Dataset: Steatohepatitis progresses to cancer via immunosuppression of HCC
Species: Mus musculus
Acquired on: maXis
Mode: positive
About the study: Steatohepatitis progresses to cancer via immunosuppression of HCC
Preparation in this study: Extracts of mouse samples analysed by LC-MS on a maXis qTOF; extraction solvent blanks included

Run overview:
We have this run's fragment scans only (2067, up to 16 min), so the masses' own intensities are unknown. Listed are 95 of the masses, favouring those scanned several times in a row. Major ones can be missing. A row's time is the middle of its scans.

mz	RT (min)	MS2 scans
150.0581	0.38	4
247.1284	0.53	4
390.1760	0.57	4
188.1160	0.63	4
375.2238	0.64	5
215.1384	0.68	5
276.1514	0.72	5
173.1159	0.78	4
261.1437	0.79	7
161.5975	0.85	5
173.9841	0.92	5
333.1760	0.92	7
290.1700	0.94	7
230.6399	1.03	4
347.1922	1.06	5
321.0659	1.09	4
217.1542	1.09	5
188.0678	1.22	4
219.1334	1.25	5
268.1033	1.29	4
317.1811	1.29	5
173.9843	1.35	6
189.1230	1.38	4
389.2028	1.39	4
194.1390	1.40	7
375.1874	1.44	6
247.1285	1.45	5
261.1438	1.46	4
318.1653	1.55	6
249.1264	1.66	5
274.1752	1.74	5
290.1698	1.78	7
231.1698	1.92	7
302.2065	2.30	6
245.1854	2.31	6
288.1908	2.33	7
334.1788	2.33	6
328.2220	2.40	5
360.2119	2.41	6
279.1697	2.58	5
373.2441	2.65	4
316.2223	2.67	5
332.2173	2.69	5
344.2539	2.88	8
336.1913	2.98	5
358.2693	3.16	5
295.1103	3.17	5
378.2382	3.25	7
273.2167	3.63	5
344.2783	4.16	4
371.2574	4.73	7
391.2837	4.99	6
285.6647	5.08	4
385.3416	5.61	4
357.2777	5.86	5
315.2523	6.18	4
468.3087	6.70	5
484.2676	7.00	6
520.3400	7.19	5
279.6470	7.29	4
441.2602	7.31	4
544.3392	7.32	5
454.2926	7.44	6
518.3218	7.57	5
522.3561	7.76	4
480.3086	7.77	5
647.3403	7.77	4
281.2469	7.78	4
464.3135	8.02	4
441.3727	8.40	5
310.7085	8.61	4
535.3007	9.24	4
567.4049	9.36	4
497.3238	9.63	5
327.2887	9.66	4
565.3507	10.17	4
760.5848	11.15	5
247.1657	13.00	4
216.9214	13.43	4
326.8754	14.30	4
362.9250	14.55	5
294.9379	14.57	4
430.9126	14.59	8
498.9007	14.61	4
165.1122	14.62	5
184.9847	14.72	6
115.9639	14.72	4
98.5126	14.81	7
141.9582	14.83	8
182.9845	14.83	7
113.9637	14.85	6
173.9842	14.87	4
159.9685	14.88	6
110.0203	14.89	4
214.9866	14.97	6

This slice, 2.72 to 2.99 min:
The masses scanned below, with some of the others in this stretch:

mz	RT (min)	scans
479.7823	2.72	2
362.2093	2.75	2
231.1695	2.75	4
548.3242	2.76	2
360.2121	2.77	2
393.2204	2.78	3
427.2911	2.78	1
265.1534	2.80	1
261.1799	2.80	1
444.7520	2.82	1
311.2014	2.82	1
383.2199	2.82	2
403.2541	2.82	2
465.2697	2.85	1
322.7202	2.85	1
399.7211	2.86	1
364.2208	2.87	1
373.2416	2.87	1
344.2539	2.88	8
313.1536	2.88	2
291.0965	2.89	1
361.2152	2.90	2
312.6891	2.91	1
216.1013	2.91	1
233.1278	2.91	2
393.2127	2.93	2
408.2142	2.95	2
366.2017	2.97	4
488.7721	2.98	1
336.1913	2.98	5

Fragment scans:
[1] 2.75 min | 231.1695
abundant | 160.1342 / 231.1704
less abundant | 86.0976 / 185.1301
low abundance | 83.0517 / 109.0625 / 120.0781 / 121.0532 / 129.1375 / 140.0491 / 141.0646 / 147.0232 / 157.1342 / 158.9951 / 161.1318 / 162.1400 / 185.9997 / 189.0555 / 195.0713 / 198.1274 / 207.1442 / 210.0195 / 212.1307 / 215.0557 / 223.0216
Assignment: The ion is C11H23N2O3+. This scan alone may not settle the call.

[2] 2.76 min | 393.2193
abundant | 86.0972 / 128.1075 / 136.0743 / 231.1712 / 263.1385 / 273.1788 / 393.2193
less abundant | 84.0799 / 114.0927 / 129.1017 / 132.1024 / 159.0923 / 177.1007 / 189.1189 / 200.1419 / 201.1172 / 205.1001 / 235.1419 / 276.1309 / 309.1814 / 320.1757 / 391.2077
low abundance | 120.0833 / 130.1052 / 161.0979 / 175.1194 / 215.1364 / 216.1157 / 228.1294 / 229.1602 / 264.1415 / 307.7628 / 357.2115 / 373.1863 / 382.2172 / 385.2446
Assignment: By mass alone: 132.1024 C6H14NO2+, 128.1075 C7H14NO+, 84.0799 C5H10N+.

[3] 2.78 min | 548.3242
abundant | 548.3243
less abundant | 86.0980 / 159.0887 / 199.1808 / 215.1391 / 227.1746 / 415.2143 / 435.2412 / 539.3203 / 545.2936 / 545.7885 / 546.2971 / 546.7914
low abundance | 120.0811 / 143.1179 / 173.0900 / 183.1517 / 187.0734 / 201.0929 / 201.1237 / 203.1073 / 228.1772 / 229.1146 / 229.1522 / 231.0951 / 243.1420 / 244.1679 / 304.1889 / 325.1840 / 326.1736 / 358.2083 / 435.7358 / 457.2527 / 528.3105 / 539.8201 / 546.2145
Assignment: Ion formula probably C27H50NO8S+. This spectrum alone may not be enough to confirm it. Some main peaks are unassigned, so the spectrum may be mixed.

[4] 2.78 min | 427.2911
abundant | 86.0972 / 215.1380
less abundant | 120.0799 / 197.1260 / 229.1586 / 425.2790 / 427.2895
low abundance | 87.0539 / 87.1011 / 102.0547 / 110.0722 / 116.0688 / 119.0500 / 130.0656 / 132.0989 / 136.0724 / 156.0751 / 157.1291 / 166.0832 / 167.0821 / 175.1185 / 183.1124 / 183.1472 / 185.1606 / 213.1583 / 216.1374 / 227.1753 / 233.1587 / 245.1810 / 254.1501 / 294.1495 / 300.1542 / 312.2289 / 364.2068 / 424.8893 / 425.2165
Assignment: Peaks explained: 215.1380 C10H19N2O3+, 86.0972 C5H12N+. C21H39N4O5+; most likely C21H38N4O5 as [M+H]+. No structure assigned. Class: Polypeptides.

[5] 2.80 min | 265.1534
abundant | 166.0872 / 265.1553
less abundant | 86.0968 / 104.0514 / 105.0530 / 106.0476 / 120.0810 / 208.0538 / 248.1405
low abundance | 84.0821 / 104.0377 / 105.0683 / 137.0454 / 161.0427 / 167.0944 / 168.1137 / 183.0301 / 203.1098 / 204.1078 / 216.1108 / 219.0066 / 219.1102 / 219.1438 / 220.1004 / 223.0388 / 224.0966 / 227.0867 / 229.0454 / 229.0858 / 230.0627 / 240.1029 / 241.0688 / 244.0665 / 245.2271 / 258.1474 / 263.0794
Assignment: Ion formula probably C14H21N2O3+. This scan alone may not settle the call.

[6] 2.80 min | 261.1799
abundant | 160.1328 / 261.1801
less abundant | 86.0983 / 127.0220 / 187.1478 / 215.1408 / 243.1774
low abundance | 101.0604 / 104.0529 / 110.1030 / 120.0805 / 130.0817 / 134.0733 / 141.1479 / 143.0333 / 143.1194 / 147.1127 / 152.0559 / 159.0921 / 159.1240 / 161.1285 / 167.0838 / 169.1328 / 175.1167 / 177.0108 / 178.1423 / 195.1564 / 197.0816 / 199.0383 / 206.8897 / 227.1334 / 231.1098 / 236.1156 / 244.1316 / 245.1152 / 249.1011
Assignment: Peaks explained: 169.1328 C9H17N2O+, 160.1328 C8H18NO2+, 120.0805 C8H10N+. Ion formula probably C12H25N2O4+.

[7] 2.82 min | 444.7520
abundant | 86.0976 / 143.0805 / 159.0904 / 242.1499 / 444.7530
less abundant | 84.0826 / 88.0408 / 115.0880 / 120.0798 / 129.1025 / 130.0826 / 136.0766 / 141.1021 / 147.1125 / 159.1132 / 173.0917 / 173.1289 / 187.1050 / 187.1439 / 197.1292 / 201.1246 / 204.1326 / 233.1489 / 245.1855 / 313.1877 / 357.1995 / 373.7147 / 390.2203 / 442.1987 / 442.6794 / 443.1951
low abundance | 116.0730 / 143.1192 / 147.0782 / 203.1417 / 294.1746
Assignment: By mass alone: 159.0904 C10H11N2+, 147.1125 C6H15N2O2+, 143.0805 C6H11N2O2+, 129.1025 C6H13N2O+, 120.0798 C8H10N+.

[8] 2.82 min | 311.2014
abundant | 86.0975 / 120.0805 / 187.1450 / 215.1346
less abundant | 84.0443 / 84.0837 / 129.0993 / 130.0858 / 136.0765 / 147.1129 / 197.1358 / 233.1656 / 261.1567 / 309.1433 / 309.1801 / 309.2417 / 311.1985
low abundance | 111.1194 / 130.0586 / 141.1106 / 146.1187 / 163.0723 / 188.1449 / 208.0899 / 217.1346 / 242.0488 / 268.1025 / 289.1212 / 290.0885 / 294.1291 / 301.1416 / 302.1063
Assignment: By mass alone: 120.0805 C8H10N+, 84.0443 C4H6NO+.

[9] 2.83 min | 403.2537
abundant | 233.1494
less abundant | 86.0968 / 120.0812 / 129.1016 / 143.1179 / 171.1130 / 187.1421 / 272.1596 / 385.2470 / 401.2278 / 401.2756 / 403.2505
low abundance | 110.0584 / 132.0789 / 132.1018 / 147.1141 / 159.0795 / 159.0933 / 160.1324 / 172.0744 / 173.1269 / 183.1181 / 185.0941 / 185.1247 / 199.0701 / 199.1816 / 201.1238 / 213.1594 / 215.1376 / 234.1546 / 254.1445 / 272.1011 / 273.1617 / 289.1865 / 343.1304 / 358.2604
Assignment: Assigned ions: 272.1596 C12H22N3O4+, 233.1494 C10H21N2O4+, 171.1130 C8H15N2O2+, 143.1179 C7H15N2O+, 120.0812 C8H10N+, 86.0968 C5H12N+. C18H35N4O6+; most likely C18H34N4O6 as [M+H]+. No structure assigned.

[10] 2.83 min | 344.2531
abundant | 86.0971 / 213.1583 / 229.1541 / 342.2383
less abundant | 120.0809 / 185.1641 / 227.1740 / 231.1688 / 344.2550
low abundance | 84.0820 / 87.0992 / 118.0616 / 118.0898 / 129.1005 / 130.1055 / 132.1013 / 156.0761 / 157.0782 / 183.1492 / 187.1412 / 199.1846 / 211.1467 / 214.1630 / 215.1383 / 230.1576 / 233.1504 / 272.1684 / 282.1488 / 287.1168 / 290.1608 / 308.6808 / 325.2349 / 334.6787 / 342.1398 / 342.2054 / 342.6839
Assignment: Assigned product ions: 229.1541 C11H21N2O3+, 213.1583 C11H21N2O2+, 185.1641 C10H21N2O+, 86.0971 C5H12N+. C17H34N3O4+; most likely C17H33N3O4 as [M+H]+. No structure assigned.

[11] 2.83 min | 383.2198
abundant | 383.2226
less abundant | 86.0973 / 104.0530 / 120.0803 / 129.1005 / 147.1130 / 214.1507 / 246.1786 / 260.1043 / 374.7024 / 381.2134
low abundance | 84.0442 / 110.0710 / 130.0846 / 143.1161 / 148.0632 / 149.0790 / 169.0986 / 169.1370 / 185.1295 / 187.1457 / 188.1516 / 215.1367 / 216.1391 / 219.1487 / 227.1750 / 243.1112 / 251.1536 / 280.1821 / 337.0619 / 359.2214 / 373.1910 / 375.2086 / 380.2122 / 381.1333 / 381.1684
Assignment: By mass alone: 120.0803 C8H10N+, 84.0442 C4H6NO+.

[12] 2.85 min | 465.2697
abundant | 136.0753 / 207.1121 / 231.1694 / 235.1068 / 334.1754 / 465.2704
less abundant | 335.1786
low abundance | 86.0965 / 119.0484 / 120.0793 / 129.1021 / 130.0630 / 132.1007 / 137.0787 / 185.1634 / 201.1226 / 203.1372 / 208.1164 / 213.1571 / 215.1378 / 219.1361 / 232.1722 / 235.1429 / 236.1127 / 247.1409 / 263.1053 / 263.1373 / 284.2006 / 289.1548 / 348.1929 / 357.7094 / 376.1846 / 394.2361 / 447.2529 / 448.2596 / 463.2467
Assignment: Assigned product ions: 334.1754 C17H24N3O4+, 235.1068 C12H15N2O3+, 231.1694 C11H23N2O3+, 207.1121 C11H15N2O2+, 136.0753 C8H10NO+, 86.0965 C5H12N+. C23H37N4O6+; most likely C23H36N4O6 as [M+H]+. No structure assigned.

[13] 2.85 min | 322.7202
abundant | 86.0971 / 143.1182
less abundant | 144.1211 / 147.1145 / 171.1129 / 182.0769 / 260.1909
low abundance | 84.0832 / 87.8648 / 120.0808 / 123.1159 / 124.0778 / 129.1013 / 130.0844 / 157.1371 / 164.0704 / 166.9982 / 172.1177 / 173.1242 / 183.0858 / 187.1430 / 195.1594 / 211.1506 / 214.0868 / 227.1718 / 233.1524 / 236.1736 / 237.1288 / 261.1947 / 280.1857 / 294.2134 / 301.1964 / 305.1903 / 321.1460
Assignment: By mass alone: 120.0808 C8H10N+, 86.0971 C5H12N+.

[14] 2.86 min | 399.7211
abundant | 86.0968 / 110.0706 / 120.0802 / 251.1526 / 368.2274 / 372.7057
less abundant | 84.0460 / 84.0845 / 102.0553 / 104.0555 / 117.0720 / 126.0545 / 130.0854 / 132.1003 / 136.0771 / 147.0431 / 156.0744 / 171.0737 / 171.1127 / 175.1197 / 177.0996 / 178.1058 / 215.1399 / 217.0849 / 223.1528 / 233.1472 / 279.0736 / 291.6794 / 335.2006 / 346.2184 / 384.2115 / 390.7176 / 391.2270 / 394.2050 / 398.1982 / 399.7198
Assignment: By mass alone: 120.0802 C8H10N+, 110.0706 C5H8N3+, 102.0553 C4H8NO2+, 86.0968 C5H12N+.

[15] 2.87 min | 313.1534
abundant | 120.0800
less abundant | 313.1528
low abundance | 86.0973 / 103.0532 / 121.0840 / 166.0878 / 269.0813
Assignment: Tentatively Phe-Phe, NC(Cc1ccccc1)C(=O)NC(Cc1ccccc1)C(=O)O or a related isomer (C18H20N2O3, [M+H]+). Class: Carboxylic acids and derivatives. This scan alone may not settle the call.

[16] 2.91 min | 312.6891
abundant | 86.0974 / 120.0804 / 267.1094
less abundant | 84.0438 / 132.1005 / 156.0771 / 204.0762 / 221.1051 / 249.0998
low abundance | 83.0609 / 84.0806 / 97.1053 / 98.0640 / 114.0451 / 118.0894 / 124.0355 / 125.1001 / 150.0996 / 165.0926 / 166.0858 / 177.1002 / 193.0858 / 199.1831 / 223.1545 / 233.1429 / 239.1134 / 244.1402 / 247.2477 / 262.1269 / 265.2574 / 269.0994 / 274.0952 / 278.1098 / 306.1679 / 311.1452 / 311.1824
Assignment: By mass alone: 84.0806 C5H10N+, 84.0438 C4H6NO+, 83.0609 C4H7N2+.

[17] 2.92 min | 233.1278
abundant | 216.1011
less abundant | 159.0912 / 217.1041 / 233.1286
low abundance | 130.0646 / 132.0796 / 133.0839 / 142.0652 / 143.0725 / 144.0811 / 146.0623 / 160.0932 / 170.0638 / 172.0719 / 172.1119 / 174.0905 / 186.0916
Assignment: Neutral losses: H3N (ammonia) to 216.1011, C3H6O2 (methyl acetate or propionic acid) to 159.0912. Characteristic ions: 159.0912 tryptophan immonium, 130.0646 indolylmethyl (quinolinium). Tentative: Tryptophan ethyl ester (C13H16N2O2, [M+H]+), C(C)OC(=O)C(N)Cc1c[nH]c2ccccc12, or a close isomer. Compound class: Organic acids and derivatives / Carboxylic acids and derivatives.

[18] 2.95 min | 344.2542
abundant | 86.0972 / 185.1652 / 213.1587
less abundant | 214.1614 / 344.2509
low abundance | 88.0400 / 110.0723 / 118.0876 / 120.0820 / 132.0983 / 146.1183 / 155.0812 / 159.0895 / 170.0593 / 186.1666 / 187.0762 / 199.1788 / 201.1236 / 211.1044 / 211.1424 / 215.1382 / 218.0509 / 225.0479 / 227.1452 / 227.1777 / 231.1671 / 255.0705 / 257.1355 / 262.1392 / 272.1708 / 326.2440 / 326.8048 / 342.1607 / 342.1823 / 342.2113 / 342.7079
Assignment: C17H34N3O4+; most likely C17H33N3O4 as [M+H]+. No structure assigned. This scan alone may not settle the call.
Candidates for C17H33N3O4 [M+H]+, with the chance of each:
- 0.25 Val-Ile-Ile, CCC(C)C(NC(=O)C(NC(=O)C(N)C(C)C)C(C)CC)C(=O)O
- 0.05 Val-Ile-Leu, CCC(C)C(NC(=O)C(N)C(C)C)C(=O)NC(CC(C)C)C(=O)O
- 0.03 Ile-Val-Ile, CCC(C)C(N)C(=O)NC(C(=O)NC(C(=O)O)C(C)CC)C(C)C
- 0.03 Ile-Val-Leu, CCC(C)C(N)C(=O)NC(C(=O)NC(CC(C)C)C(=O)O)C(C)C
- 0.03 Leu-Val-Ile, CCC(C)C(NC(=O)C(NC(=O)C(N)CC(C)C)C(C)C)C(=O)O
- 0.61 none of these

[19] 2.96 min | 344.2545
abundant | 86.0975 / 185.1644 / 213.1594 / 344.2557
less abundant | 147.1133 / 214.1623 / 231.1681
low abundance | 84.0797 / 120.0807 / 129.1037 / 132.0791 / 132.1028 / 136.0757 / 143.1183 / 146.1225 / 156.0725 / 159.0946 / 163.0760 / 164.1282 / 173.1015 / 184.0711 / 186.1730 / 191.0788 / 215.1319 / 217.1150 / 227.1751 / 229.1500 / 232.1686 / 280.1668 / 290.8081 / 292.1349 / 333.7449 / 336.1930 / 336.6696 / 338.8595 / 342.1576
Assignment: C17H34N3O4+; most likely C17H33N3O4 as [M+H]+. No structure assigned. This scan alone may not settle the call.
Candidates for C17H33N3O4 [M+H]+, with the chance of each:
- 0.25 Val-Ile-Ile, CCC(C)C(NC(=O)C(NC(=O)C(N)C(C)C)C(C)CC)C(=O)O
- 0.05 Val-Ile-Leu, CCC(C)C(NC(=O)C(N)C(C)C)C(=O)NC(CC(C)C)C(=O)O
- 0.03 Ile-Val-Ile, CCC(C)C(N)C(=O)NC(C(=O)NC(C(=O)O)C(C)CC)C(C)C
- 0.03 Ile-Val-Leu, CCC(C)C(N)C(=O)NC(C(=O)NC(CC(C)C)C(=O)O)C(C)C
- 0.03 Leu-Val-Ile, CCC(C)C(NC(=O)C(NC(=O)C(N)CC(C)C)C(C)C)C(=O)O
- 0.61 none of these

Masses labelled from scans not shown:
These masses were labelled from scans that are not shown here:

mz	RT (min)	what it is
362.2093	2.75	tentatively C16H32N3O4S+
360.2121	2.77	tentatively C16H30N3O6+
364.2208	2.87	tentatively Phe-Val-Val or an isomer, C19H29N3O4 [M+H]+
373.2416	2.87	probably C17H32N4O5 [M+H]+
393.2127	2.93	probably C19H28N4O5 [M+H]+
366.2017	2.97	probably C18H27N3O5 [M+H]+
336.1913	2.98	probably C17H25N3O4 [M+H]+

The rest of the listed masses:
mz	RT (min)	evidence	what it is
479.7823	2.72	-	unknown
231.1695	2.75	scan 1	probably C11H23N2O3+
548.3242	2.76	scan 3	tentatively C27H50NO8S+ (the spectrum may be mixed)
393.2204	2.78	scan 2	unknown
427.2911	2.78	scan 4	probably C21H38N4O5 [M+H]+
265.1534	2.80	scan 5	tentatively C14H21N2O3+
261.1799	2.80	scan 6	tentatively C12H25N2O4+
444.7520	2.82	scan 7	unknown
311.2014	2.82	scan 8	unknown
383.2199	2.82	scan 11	unknown
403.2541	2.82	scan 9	probably C18H34N4O6 [M+H]+
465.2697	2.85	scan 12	probably C23H36N4O6 [M+H]+
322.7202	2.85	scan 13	unknown
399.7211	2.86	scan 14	unknown
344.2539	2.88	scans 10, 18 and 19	probably C17H33N3O4 [M+H]+
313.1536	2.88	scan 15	tentatively Phe-Phe or an isomer, C18H20N2O3 [M+H]+
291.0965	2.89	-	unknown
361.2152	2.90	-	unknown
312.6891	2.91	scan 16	unknown
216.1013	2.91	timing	probably [M+H-NH3]+ of the molecule that gives 233.1278 (tentatively Tryptophan ethyl ester or an isomer)
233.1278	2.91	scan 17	tentatively Tryptophan ethyl ester or an isomer, C13H16N2O2 [M+H]+
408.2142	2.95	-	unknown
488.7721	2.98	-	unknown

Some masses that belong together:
- At 2.91 min, 2 masses probably come from one molecule, tentatively Tryptophan ethyl ester or an isomer (C13H16N2O2): 233.1278 [M+H]+ and 216.1013 [M+H-NH3]+.